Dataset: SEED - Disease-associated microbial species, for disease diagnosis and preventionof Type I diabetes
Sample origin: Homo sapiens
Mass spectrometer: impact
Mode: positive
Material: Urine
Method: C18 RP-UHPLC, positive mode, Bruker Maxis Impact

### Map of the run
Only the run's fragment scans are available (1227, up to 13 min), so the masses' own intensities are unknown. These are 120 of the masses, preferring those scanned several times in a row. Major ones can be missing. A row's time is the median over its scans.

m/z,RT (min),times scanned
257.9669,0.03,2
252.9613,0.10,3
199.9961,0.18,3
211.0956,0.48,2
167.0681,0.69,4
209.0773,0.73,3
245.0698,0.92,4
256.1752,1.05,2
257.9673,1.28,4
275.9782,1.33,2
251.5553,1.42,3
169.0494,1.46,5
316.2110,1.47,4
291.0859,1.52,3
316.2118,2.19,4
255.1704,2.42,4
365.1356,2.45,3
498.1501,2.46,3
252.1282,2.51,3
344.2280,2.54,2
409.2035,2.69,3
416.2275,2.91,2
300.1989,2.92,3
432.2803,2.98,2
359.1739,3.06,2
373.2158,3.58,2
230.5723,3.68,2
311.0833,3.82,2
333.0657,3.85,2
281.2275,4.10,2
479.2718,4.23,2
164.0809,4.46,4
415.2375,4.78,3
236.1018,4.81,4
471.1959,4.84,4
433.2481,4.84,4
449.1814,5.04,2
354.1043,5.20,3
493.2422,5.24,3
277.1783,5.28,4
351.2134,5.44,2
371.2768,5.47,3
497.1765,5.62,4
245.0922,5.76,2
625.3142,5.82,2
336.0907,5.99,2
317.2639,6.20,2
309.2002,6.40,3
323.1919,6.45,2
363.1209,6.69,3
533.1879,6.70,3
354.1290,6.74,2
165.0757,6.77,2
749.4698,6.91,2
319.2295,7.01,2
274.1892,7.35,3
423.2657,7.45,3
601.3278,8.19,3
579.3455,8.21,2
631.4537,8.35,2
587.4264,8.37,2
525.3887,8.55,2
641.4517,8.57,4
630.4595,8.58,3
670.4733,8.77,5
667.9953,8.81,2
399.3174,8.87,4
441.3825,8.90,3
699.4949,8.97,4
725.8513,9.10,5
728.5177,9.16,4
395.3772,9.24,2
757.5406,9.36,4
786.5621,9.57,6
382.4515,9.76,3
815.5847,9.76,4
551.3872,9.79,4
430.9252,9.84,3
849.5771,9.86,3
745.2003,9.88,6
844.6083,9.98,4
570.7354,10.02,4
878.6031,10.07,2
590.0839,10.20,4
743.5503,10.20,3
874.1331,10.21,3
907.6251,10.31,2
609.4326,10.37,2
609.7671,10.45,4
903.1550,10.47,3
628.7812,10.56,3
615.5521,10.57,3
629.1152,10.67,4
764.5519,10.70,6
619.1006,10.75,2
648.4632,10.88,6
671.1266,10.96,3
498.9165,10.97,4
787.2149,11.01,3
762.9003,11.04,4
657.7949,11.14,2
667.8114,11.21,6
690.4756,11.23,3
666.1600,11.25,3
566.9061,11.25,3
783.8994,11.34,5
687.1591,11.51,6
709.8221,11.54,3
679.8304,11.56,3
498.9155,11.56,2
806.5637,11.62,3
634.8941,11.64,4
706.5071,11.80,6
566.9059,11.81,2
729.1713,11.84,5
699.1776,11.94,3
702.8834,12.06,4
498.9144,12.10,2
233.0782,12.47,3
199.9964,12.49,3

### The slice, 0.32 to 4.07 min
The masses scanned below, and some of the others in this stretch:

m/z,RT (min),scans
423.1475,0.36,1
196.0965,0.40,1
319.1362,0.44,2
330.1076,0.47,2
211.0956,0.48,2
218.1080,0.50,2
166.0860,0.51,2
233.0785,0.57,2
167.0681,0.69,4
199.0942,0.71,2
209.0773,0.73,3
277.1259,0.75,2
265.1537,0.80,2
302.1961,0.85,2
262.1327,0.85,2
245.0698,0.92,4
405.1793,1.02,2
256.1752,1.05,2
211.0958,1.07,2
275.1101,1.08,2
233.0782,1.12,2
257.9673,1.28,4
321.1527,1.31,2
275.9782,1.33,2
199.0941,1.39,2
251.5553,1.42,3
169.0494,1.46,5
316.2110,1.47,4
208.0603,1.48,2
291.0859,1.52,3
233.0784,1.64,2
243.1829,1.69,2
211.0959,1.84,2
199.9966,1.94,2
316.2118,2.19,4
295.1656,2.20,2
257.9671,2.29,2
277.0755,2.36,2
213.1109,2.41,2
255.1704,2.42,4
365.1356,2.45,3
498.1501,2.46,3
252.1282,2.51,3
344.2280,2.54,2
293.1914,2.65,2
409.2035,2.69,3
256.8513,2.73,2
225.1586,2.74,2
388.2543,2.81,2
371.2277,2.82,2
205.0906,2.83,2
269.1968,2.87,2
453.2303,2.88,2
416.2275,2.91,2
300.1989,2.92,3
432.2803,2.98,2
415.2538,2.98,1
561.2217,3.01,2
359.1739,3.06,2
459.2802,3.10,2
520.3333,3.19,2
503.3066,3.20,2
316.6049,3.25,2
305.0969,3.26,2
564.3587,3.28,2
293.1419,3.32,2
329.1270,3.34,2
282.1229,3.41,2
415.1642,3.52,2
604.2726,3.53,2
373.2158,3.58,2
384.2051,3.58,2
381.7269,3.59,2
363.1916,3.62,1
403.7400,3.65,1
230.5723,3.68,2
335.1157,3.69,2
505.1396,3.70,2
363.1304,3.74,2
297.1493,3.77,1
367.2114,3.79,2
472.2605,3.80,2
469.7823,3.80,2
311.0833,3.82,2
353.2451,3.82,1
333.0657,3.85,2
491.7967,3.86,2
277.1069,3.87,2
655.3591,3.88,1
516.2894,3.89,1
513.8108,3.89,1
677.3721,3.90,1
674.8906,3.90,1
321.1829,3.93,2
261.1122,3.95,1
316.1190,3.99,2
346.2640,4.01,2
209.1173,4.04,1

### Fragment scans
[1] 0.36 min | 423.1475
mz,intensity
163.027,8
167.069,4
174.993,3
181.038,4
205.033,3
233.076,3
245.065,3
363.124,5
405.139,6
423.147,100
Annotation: Mass differences fit H2O to 405.139, C2H4O2 to 363.124. Formula candidates: C22H23N4O3S+, score 0.13. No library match.

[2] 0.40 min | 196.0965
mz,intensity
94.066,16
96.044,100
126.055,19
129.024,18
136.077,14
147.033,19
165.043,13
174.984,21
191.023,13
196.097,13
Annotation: C10H14NO3+; most likely C10H13NO3 as [M+H]+. No structure assigned. Confidence 0.77.
Assigned peaks:
196.097 C10H14NO3+ (precursor)
136.077 C8H10NO+ (C2H4O2 lost)
126.055 C6H8NO2+ (C4H6O lost)
96.044 C5H6NO+ (C5H8O2 lost)
94.066 C6H8N+ (C4H6O3 lost)

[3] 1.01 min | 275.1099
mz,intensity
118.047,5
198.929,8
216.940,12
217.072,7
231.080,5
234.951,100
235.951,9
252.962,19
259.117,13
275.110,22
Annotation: Best ion formula, uncertain: C16H19O2S+. The call may need more than this one scan. Much of the strong signal is not assigned to this ion.

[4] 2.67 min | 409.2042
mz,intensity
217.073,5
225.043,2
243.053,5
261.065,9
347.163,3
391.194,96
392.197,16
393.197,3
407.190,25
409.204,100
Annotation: Mass differences fit H2O to 391.194. Formula candidates: C23H26FN4O2+, score 0.79. Top candidate: [M+H]+ of C23H25FN4O2. Under C23H26FN4O2+: peaks explained: 391.194 C23H24FN4O+, 261.065 C16H9N2O2+, 217.073 C10H9N4O2+. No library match.

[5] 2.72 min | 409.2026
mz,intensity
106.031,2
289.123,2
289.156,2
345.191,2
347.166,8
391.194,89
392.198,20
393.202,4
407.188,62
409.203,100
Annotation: Mass differences fit H2O to 391.194. Formula candidates: C20H27F2N4O3+, score 0.10. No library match.

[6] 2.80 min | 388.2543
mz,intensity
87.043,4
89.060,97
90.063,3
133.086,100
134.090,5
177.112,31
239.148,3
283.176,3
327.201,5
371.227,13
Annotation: Likely Octaethylene glycol, OCCOCCOCCOCCOCCOCCOCCOCCO (C16H34O9, [M+NH4]+). Confidence 0.89. Likely class: Organooxygen compounds.
Assigned peaks:
371.227 C16H35O9+ (NH3 lost)
327.201 C14H31O8+ (piece *OCCOCCOCCOCCOCCOCCOCCO)
177.112 C8H17O4+ (piece *CCOCCOCCOCCO)
133.086 C6H13O3+ (piece *CCOCCOCCO)
89.060 C4H9O2+ (piece *CCOCCO)
87.043 C4H7O2+
Candidates for C16H34O9 [M+NH4]+, with the chance of each:
89% Octaethylene glycol, OCCOCCOCCOCCOCCOCCOCCOCCO
11% other

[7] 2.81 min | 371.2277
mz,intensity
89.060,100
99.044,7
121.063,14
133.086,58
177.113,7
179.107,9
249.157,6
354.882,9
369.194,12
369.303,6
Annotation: Elutes with scan 6, and the two masses fit one molecule, C16H34O9, as [M+NH4]+ there and [M+H]+ here. [M+H]+ of C16H34O9; best candidate, uncertain: Octaethylene glycol, OCCOCCOCCOCCOCCOCCOCCOCCO. Confidence 0.65.
Assigned peaks:
179.107 C11H15O2+
177.113 C8H17O4+ (C8H18O5 lost)
133.086 C6H13O3+
121.063 C8H9O+
99.044 C5H7O2+
89.060 C4H9O2+
Candidates for C16H34O9 [M+H]+, with the chance of each:
65% Octaethylene glycol, OCCOCCOCCOCCOCCOCCOCCOCCO
35% other

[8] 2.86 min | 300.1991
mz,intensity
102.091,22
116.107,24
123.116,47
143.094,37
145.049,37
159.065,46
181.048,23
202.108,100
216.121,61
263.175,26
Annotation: No confident formula. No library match.

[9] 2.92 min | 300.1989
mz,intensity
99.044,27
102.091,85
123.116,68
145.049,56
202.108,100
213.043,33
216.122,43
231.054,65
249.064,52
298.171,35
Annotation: No confident formula. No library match.

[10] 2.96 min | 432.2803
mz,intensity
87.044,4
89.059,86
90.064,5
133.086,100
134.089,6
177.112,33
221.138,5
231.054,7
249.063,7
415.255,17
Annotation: Likely Nonaethylene glycol, OCCOCCOCCOCCOCCOCCOCCOCCOCCO (C18H38O10, [M+NH4]+). Confidence 0.87. Likely class: Organooxygen compounds.
Assigned peaks:
415.255 C18H39O10+ (NH3 lost)
221.138 C10H21O5+ (piece *CCOCCOCCOCCOCCO)
177.112 C8H17O4+ (piece *CCOCCOCCOCCO)
133.086 C6H13O3+ (piece *CCOCCOCCO)
89.059 C4H9O2+ (piece *CCOCCO)
87.044 C4H7O2+
Candidates for C18H38O10 [M+NH4]+, with the chance of each:
87% Nonaethylene glycol, OCCOCCOCCOCCOCCOCCOCCOCCOCCO
13% other

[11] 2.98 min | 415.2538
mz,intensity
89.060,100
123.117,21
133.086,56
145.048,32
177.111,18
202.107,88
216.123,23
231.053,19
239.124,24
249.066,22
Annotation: Comes out with scan 10, and together they fit one molecule, C18H38O10, as [M+NH4]+ there and [M+H]+ here. Likely Nonaethylene glycol, OCCOCCOCCOCCOCCOCCOCCOCCOCCO (C18H38O10, [M+H]+). Confidence 0.72.
Assigned peaks:
177.111 C8H17O4+ (piece *CCOCCOCCOCCO)
145.048 C6H9O4+
133.086 C6H13O3+ (piece *CCOCCOCCO)
123.117 C9H15+
89.060 C4H9O2+ (piece *CCOCCO)
Candidates for C18H38O10 [M+H]+, with the chance of each:
72% Nonaethylene glycol, OCCOCCOCCOCCOCCOCCOCCOCCOCCO
28% other

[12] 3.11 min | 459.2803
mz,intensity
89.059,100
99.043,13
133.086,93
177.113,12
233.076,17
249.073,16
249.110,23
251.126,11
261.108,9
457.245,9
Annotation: Likely decaethylene glycol, OCCOCCOCCOCCOCCOCCOCCOCCOCCOCCO (C20H42O11, [M+H]+). Confidence 0.79. Likely class: Organooxygen compounds.
Assigned peaks:
251.126 C14H19O4+
249.110 C14H17O4+
177.113 C8H17O4+ (piece *CCOCCOCCOCCO)
133.086 C6H13O3+ (piece *CCOCCOCCO)
99.043 C5H7O2+
89.059 C4H9O2+ (piece *CCOCCO)
Candidates for C20H42O11 [M+H]+, with the chance of each:
79% decaethylene glycol, OCCOCCOCCOCCOCCOCCOCCOCCOCCOCCO
21% other

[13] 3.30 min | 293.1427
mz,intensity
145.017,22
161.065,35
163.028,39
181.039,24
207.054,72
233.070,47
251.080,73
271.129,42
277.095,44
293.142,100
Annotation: Probably not a sample metabolite as such: calcium adduct ion, CaC15H25O3+. Confidence 0.55.

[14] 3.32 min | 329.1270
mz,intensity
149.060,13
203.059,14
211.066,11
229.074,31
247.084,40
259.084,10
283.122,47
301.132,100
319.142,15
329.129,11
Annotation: Mass differences fit CO to 301.132, CH2O2 to 283.122. Formula candidates: C15H22ClN2O4+, score 0.17. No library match.

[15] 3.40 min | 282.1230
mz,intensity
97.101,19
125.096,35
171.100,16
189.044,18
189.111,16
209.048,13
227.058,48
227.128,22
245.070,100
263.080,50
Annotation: Fragments with one fitting formula: 97.101 C7H13+. Formula candidates: C16H16N3O2+, score 0.15. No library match.

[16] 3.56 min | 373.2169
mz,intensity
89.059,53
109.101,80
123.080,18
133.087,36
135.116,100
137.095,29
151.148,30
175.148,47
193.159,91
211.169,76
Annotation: Fragments with one fitting formula: 89.059 C4H9O2+. Often a marker: 89.059 (polyethylene glycol unit); isomers are possible. No confident formula. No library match.

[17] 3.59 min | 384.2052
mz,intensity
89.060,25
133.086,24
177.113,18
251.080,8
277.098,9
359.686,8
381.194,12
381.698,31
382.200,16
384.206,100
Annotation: Best ion formula, uncertain: C19H30NO7+. The call may need more than this one scan.

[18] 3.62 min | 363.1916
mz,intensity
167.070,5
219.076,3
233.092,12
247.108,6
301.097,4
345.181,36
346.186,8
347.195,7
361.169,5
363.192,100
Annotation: Best ion formula, uncertain: C19H27N2O5+. Confidence 0.51.
Assigned peaks:
363.192 C19H27N2O5+ (precursor)
345.181 C19H25N2O4+ (H2O lost)
247.108 C13H15N2O3+ (C6H12O2 lost)
233.092 C12H13N2O3+ (C7H14O2 lost)
219.076 C11H11N2O3+ (C8H16O2 lost)
167.070 C9H11O3+ (C10H16N2O2 lost)

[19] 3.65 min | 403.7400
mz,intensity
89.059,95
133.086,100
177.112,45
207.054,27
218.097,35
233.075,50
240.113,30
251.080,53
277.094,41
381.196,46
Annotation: Fragments with one fitting formula: 89.059 C4H9O2+. Often a marker: 89.059 (polyethylene glycol unit); isomers are possible. No confident formula. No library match.

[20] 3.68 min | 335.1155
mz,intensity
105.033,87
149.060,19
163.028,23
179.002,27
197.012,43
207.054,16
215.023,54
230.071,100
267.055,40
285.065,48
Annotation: Likely metal adduct ion. Confidence 0.66.

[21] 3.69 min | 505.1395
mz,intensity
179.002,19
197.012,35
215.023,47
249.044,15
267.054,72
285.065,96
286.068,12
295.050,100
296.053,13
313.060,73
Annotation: Formula candidates: C22H25N4O8S+, score 0.11. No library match.

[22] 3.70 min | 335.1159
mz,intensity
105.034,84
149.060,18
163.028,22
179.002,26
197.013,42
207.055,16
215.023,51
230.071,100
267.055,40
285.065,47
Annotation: Likely metal adduct ion. Confidence 0.66.

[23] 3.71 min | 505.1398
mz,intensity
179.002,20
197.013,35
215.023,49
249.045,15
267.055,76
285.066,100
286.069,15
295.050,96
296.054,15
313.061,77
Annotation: Formula candidates: C22H25N4O8S+, score 0.15. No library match.

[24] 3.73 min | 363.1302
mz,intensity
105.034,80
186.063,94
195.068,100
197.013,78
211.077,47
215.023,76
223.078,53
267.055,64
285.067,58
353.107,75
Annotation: Probably not a sample metabolite as such: calcium adduct ion, CaC18H27O3S+. Confidence 0.61.

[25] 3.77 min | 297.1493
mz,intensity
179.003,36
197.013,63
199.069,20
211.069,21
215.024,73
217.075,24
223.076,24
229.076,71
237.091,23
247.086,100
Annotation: Ion formula C19H21O3+; adduct and structure open. A better scan would help confirm this. Much of the strong signal is not assigned to this ion.

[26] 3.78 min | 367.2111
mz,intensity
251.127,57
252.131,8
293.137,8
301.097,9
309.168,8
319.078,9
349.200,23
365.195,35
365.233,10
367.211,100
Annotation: C18H32NaO6+; most likely C18H32O6 as [M+Na]+. No structure assigned. A better scan would help confirm this. Confidence 0.82.
Assigned peaks:
367.211 C18H32NaO6+ (precursor)
349.200 C18H30NaO5+ (H2O lost)
293.137 C14H22NaO5+ (C4H10O lost)
251.127 C12H20NaO4+ (C6H12O2 lost)

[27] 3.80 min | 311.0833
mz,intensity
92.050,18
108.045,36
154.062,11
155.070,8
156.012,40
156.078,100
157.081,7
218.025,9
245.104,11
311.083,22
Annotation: Likely Sulfadimethoxine, COc1cc(NS(=O)(=O)c2ccc(N)cc2)nc(OC)n1 (C12H14N4O4S, [M+H]+). Confidence 0.78. Likely class: Benzene and substituted derivatives.
Assigned peaks:
311.083 C12H15N4O4S+ (precursor)
245.104 C12H13N4O2+ (H2O2S lost)
156.078 C6H10N3O2+ (piece *Nc1cc(OC)nc(OC)n1)
156.012 C6H6NO2S+ (piece *S(=O)(=O)c1ccc(N)cc1)
155.070 C8H11O3+ (C4H4N4OS lost)
154.062 C6H8N3O2+ (piece *Nc1cc(OC)nc(OC)n1)
108.045 C6H6NO+
92.050 C6H6N+ (piece *c1ccc(N)cc1)
Candidates for C12H14N4O4S [M+H]+, with the chance of each:
78% Sulfadimethoxine, COc1cc(NS(=O)(=O)c2ccc(N)cc2)nc(OC)n1
9% sulphamoprine, COc1cc(OC)nc(NS(=O)(=O)c2ccc(N)cc2)n1
5% Sulfadoxine, COc1ncnc(NS(=O)(=O)c2ccc(N)cc2)c1OC
8% other

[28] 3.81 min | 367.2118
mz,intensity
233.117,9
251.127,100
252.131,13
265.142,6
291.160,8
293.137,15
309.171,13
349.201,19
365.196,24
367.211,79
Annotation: C18H32NaO6+; most likely C18H32O6 as [M+Na]+. No structure assigned. Confidence 0.84.
Assigned peaks:
367.211 C18H32NaO6+ (precursor)
349.201 C18H30NaO5+ (H2O lost)
293.137 C14H22NaO5+ (C4H10O lost)
251.127 C12H20NaO4+ (C6H12O2 lost)
233.117 C12H18NaO3+ (C6H14O3 lost)

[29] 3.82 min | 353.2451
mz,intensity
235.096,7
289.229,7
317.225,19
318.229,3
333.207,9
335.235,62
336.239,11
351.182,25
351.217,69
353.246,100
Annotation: C19H33N2O4+; most likely C19H32N2O4 as [M+H]+. No structure assigned.

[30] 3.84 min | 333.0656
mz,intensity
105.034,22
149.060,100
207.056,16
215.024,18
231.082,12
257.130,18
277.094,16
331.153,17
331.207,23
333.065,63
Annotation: Comes out with scan 27, and together they fit one molecule, C12H14N4O4S, as [M+H]+ there and [M+Na]+ here. Tentatively Sulfadimethoxine, COc1cc(NS(=O)(=O)c2ccc(N)cc2)nc(OC)n1 or a related isomer (C12H14N4O4S, [M+Na]+). A better scan would help confirm this. Confidence 0.68.
Assigned peaks:
333.065 C12H14N4NaO4S+ (precursor)
149.060 C9H9O2+ (C3H5N4NaO2S lost)
105.034 C7H5O+
Candidates for C12H14N4O4S [M+Na]+, with the chance of each:
23% Sulfadimethoxine, COc1cc(NS(=O)(=O)c2ccc(N)cc2)nc(OC)n1
77% other

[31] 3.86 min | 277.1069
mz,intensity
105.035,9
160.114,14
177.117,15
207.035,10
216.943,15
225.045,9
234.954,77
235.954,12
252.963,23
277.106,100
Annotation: Likely inorganic or metal-containing ion. A better scan would help confirm this. Confidence 0.72.

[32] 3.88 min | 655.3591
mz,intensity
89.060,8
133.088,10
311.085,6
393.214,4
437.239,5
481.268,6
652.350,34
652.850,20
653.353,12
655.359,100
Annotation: Fragments with one fitting formula: 89.060 C4H9O2+. Often a marker: 89.060 (polyethylene glycol unit); isomers are possible. No confident formula. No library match.

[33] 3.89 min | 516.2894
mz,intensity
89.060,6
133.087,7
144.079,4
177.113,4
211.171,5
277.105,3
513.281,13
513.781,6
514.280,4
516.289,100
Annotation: Fragments with one fitting formula: 89.060 C4H9O2+. Often a marker: 89.060 (polyethylene glycol unit); isomers are possible. No confident formula. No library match.

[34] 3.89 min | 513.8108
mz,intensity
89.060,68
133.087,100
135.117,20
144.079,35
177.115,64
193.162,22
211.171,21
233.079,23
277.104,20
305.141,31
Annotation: Fragments with one fitting formula: 89.060 C4H9O2+. Often a marker: 89.060 (polyethylene glycol unit); isomers are possible. No confident formula. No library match.

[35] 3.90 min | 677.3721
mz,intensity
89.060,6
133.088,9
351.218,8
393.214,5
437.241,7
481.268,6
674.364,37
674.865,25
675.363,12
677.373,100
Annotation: Fragments with one fitting formula: 89.060 C4H9O2+. Often a marker: 89.060 (polyethylene glycol unit); isomers are possible. No confident formula. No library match.

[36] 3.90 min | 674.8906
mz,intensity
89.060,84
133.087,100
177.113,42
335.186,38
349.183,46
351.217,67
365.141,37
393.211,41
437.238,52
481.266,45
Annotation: Fragments with one fitting formula: 89.060 C4H9O2+. Often a marker: 89.060 (polyethylene glycol unit); isomers are possible. No confident formula. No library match.

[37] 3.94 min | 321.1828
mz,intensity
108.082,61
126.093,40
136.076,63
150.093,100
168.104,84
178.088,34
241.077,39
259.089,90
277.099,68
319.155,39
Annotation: Ion formula C17H25N2O4+; adduct and structure open. A better scan would help confirm this.

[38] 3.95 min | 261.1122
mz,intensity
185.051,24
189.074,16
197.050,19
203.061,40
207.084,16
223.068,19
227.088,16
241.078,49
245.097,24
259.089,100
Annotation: Best ion formula, uncertain: C15H17O4+. A better scan would help confirm this. Much of the strong signal is not assigned to this ion.

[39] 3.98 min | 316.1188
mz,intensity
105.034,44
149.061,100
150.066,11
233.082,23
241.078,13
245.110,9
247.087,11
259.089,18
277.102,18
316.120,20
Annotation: C17H18NO5+; most likely C17H17NO5 as [M+H]+. No structure assigned. A better scan would help confirm this. Confidence 0.70.
Assigned peaks:
316.120 C17H18NO5+ (precursor)
233.082 C13H13O4+ (C4H5NO lost)
149.061 C9H9O2+ (C8H9NO3 lost)
105.034 C7H5O+

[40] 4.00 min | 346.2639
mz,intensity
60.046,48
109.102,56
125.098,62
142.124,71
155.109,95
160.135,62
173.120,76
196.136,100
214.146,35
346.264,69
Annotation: Fragments with one fitting formula: 160.135 C8H18NO2+, 142.124 C8H16NO+, 125.098 C8H13O+, 109.102 C8H13+, 60.046 C2H6NO+. No confident formula. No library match.

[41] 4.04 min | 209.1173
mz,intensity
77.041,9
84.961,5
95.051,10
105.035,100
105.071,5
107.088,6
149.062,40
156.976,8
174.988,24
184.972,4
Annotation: C12H17O3+; most likely C12H16O3 as [M+H]+. No structure assigned. Confidence 0.92. Likely class: Benzene and substituted derivatives. A better scan would help confirm this.
Assigned peaks:
149.062 C9H9O2+ (C3H8O lost)
105.071 C8H9+ (C4H8O3 lost)
105.035 C7H5O+ (C5H12O2 lost)
95.051 C6H7O+ (C6H10O2 lost)
Candidates for C12H16O3 [M+H]+, with the chance of each:
44% 2-propoxyethyl benzoate, CCCOCCOC(=O)c1ccccc1
15% 2-propan-2-yloxyethyl benzoate, CC(C)OCCOC(=O)c1ccccc1
41% other

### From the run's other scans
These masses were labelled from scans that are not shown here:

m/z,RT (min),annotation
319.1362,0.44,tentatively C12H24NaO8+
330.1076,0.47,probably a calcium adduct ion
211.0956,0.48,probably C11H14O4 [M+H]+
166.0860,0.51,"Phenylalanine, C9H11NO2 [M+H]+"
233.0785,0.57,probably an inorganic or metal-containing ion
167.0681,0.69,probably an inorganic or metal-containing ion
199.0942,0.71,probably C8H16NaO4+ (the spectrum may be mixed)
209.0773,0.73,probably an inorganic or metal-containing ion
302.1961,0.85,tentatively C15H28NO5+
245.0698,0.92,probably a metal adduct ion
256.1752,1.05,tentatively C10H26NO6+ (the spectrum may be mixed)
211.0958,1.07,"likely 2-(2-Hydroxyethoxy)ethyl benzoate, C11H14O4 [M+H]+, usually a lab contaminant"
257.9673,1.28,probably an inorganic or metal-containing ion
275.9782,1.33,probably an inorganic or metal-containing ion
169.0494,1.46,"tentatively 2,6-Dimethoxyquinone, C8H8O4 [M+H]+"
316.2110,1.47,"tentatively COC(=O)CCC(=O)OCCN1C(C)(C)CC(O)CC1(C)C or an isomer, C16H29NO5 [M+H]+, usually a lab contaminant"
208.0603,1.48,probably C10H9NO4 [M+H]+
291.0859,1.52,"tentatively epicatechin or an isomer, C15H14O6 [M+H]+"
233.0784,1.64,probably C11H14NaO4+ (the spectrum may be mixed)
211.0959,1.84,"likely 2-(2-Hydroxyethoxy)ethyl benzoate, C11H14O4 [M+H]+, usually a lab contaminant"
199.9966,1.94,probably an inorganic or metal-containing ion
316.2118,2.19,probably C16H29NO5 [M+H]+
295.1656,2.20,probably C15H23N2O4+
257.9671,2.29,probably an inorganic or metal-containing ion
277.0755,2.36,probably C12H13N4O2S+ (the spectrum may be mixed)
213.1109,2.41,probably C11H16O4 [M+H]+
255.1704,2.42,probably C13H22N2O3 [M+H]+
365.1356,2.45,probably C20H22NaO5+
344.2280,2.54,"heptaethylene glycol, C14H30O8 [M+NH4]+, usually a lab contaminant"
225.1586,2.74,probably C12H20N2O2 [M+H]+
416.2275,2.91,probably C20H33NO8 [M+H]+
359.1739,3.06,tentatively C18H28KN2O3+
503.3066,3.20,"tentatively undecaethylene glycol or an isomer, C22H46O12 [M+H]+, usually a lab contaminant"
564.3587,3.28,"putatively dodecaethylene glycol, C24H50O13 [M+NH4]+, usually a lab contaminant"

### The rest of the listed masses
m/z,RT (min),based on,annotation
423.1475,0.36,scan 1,no label
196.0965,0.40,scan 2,probably C10H13NO3 [M+H]+
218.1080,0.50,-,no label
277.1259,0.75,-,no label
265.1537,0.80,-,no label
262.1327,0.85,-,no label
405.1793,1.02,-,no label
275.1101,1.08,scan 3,tentatively C16H19O2S+ (the spectrum may be mixed)
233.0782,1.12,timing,"probably [M+Na]+ of the molecule that gives 211.0958 (likely 2-(2-Hydroxyethoxy)ethyl benzoate), usually a lab contaminant"
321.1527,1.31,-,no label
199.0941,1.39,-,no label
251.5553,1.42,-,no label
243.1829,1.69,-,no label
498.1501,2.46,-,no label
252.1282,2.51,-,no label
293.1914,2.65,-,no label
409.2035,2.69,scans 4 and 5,no label
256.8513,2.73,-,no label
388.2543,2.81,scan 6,"likely Octaethylene glycol, C16H34O9 [M+NH4]+, usually a lab contaminant"
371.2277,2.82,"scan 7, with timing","probably [M+H]+ of the molecule that gives 388.2543 (likely Octaethylene glycol), usually a lab contaminant"
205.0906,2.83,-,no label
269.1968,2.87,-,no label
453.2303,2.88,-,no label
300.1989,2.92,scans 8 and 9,no label
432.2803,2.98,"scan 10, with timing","probably [M+NH4]+ of the molecule that gives 415.2538 (likely Nonaethylene glycol), usually a lab contaminant"
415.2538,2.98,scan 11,"likely Nonaethylene glycol, C18H38O10 [M+H]+, usually a lab contaminant"
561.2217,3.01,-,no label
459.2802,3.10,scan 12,"likely decaethylene glycol, C20H42O11 [M+H]+, usually a lab contaminant"
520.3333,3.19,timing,"probably [M+NH4]+ of the molecule that gives 503.3066 (tentatively undecaethylene glycol or an isomer), usually a lab contaminant"
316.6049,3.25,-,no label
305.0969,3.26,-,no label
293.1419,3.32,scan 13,probably a calcium adduct ion
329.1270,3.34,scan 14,no label
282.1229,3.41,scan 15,no label
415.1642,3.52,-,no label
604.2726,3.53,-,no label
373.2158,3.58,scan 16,no label
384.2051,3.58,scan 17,tentatively C19H30NO7+
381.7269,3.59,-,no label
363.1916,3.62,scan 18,tentatively C19H27N2O5+
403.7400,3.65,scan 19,no label
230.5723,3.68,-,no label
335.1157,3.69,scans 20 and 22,probably a metal adduct ion
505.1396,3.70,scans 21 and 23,no label
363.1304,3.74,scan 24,probably a calcium adduct ion
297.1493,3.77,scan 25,probably C19H21O3+ (the spectrum may be mixed)
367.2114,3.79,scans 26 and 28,probably C18H32O6 [M+Na]+
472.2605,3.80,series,"probably a PEG-type polymer or detergent, in a series 44.026 Da apart in neutral mass"
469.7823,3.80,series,"probably a PEG-type polymer or detergent, in a series 44.026 Da apart in neutral mass"
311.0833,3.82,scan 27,"likely Sulfadimethoxine, C12H14N4O4S [M+H]+, often an added standard"
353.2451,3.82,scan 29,probably C19H32N2O4 [M+H]+
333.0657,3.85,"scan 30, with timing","probably [M+Na]+ of the molecule that gives 311.0833 (likely Sulfadimethoxine), often an added standard"
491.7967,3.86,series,"probably a PEG-type polymer or detergent, in a series 44.026 Da apart in neutral mass"
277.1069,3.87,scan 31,probably an inorganic or metal-containing ion
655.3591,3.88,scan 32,no label
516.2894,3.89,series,"probably a PEG-type polymer or detergent, in a series 44.026 Da apart in neutral mass"
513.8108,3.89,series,"probably a PEG-type polymer or detergent, in a series 44.026 Da apart in neutral mass"
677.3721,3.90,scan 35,no label
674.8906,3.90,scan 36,no label
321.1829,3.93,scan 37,probably C17H25N2O4+
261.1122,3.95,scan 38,tentatively C15H17O4+ (the spectrum may be mixed)
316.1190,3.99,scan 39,probably C17H17NO5 [M+H]+
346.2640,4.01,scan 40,no label
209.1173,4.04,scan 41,probably C12H16O3 [M+H]+

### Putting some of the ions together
- At 1.07 min, 2 masses probably come from one molecule, likely 2-(2-Hydroxyethoxy)ethyl benzoate (C11H14O4), usually a lab contaminant: 211.0958 [M+H]+ and 233.0782 [M+Na]+.
- At 2.81 min, 2 masses probably come from one molecule, likely Octaethylene glycol (C16H34O9), usually a lab contaminant: 388.2543 [M+NH4]+ and 371.2277 [M+H]+.
- At 2.98 min, 2 masses probably come from one molecule, likely Nonaethylene glycol (C18H38O10), usually a lab contaminant: 415.2538 [M+H]+ and 432.2803 [M+NH4]+.
- At 3.20 min, 2 masses probably come from one molecule, tentatively undecaethylene glycol or an isomer (C22H46O12), usually a lab contaminant: 503.3066 [M+H]+ and 520.3333 [M+NH4]+.
- At 3.82 min, 2 masses probably come from one molecule, likely Sulfadimethoxine (C12H14N4O4S), often an added standard: 311.0833 [M+H]+ and 333.0657 [M+Na]+.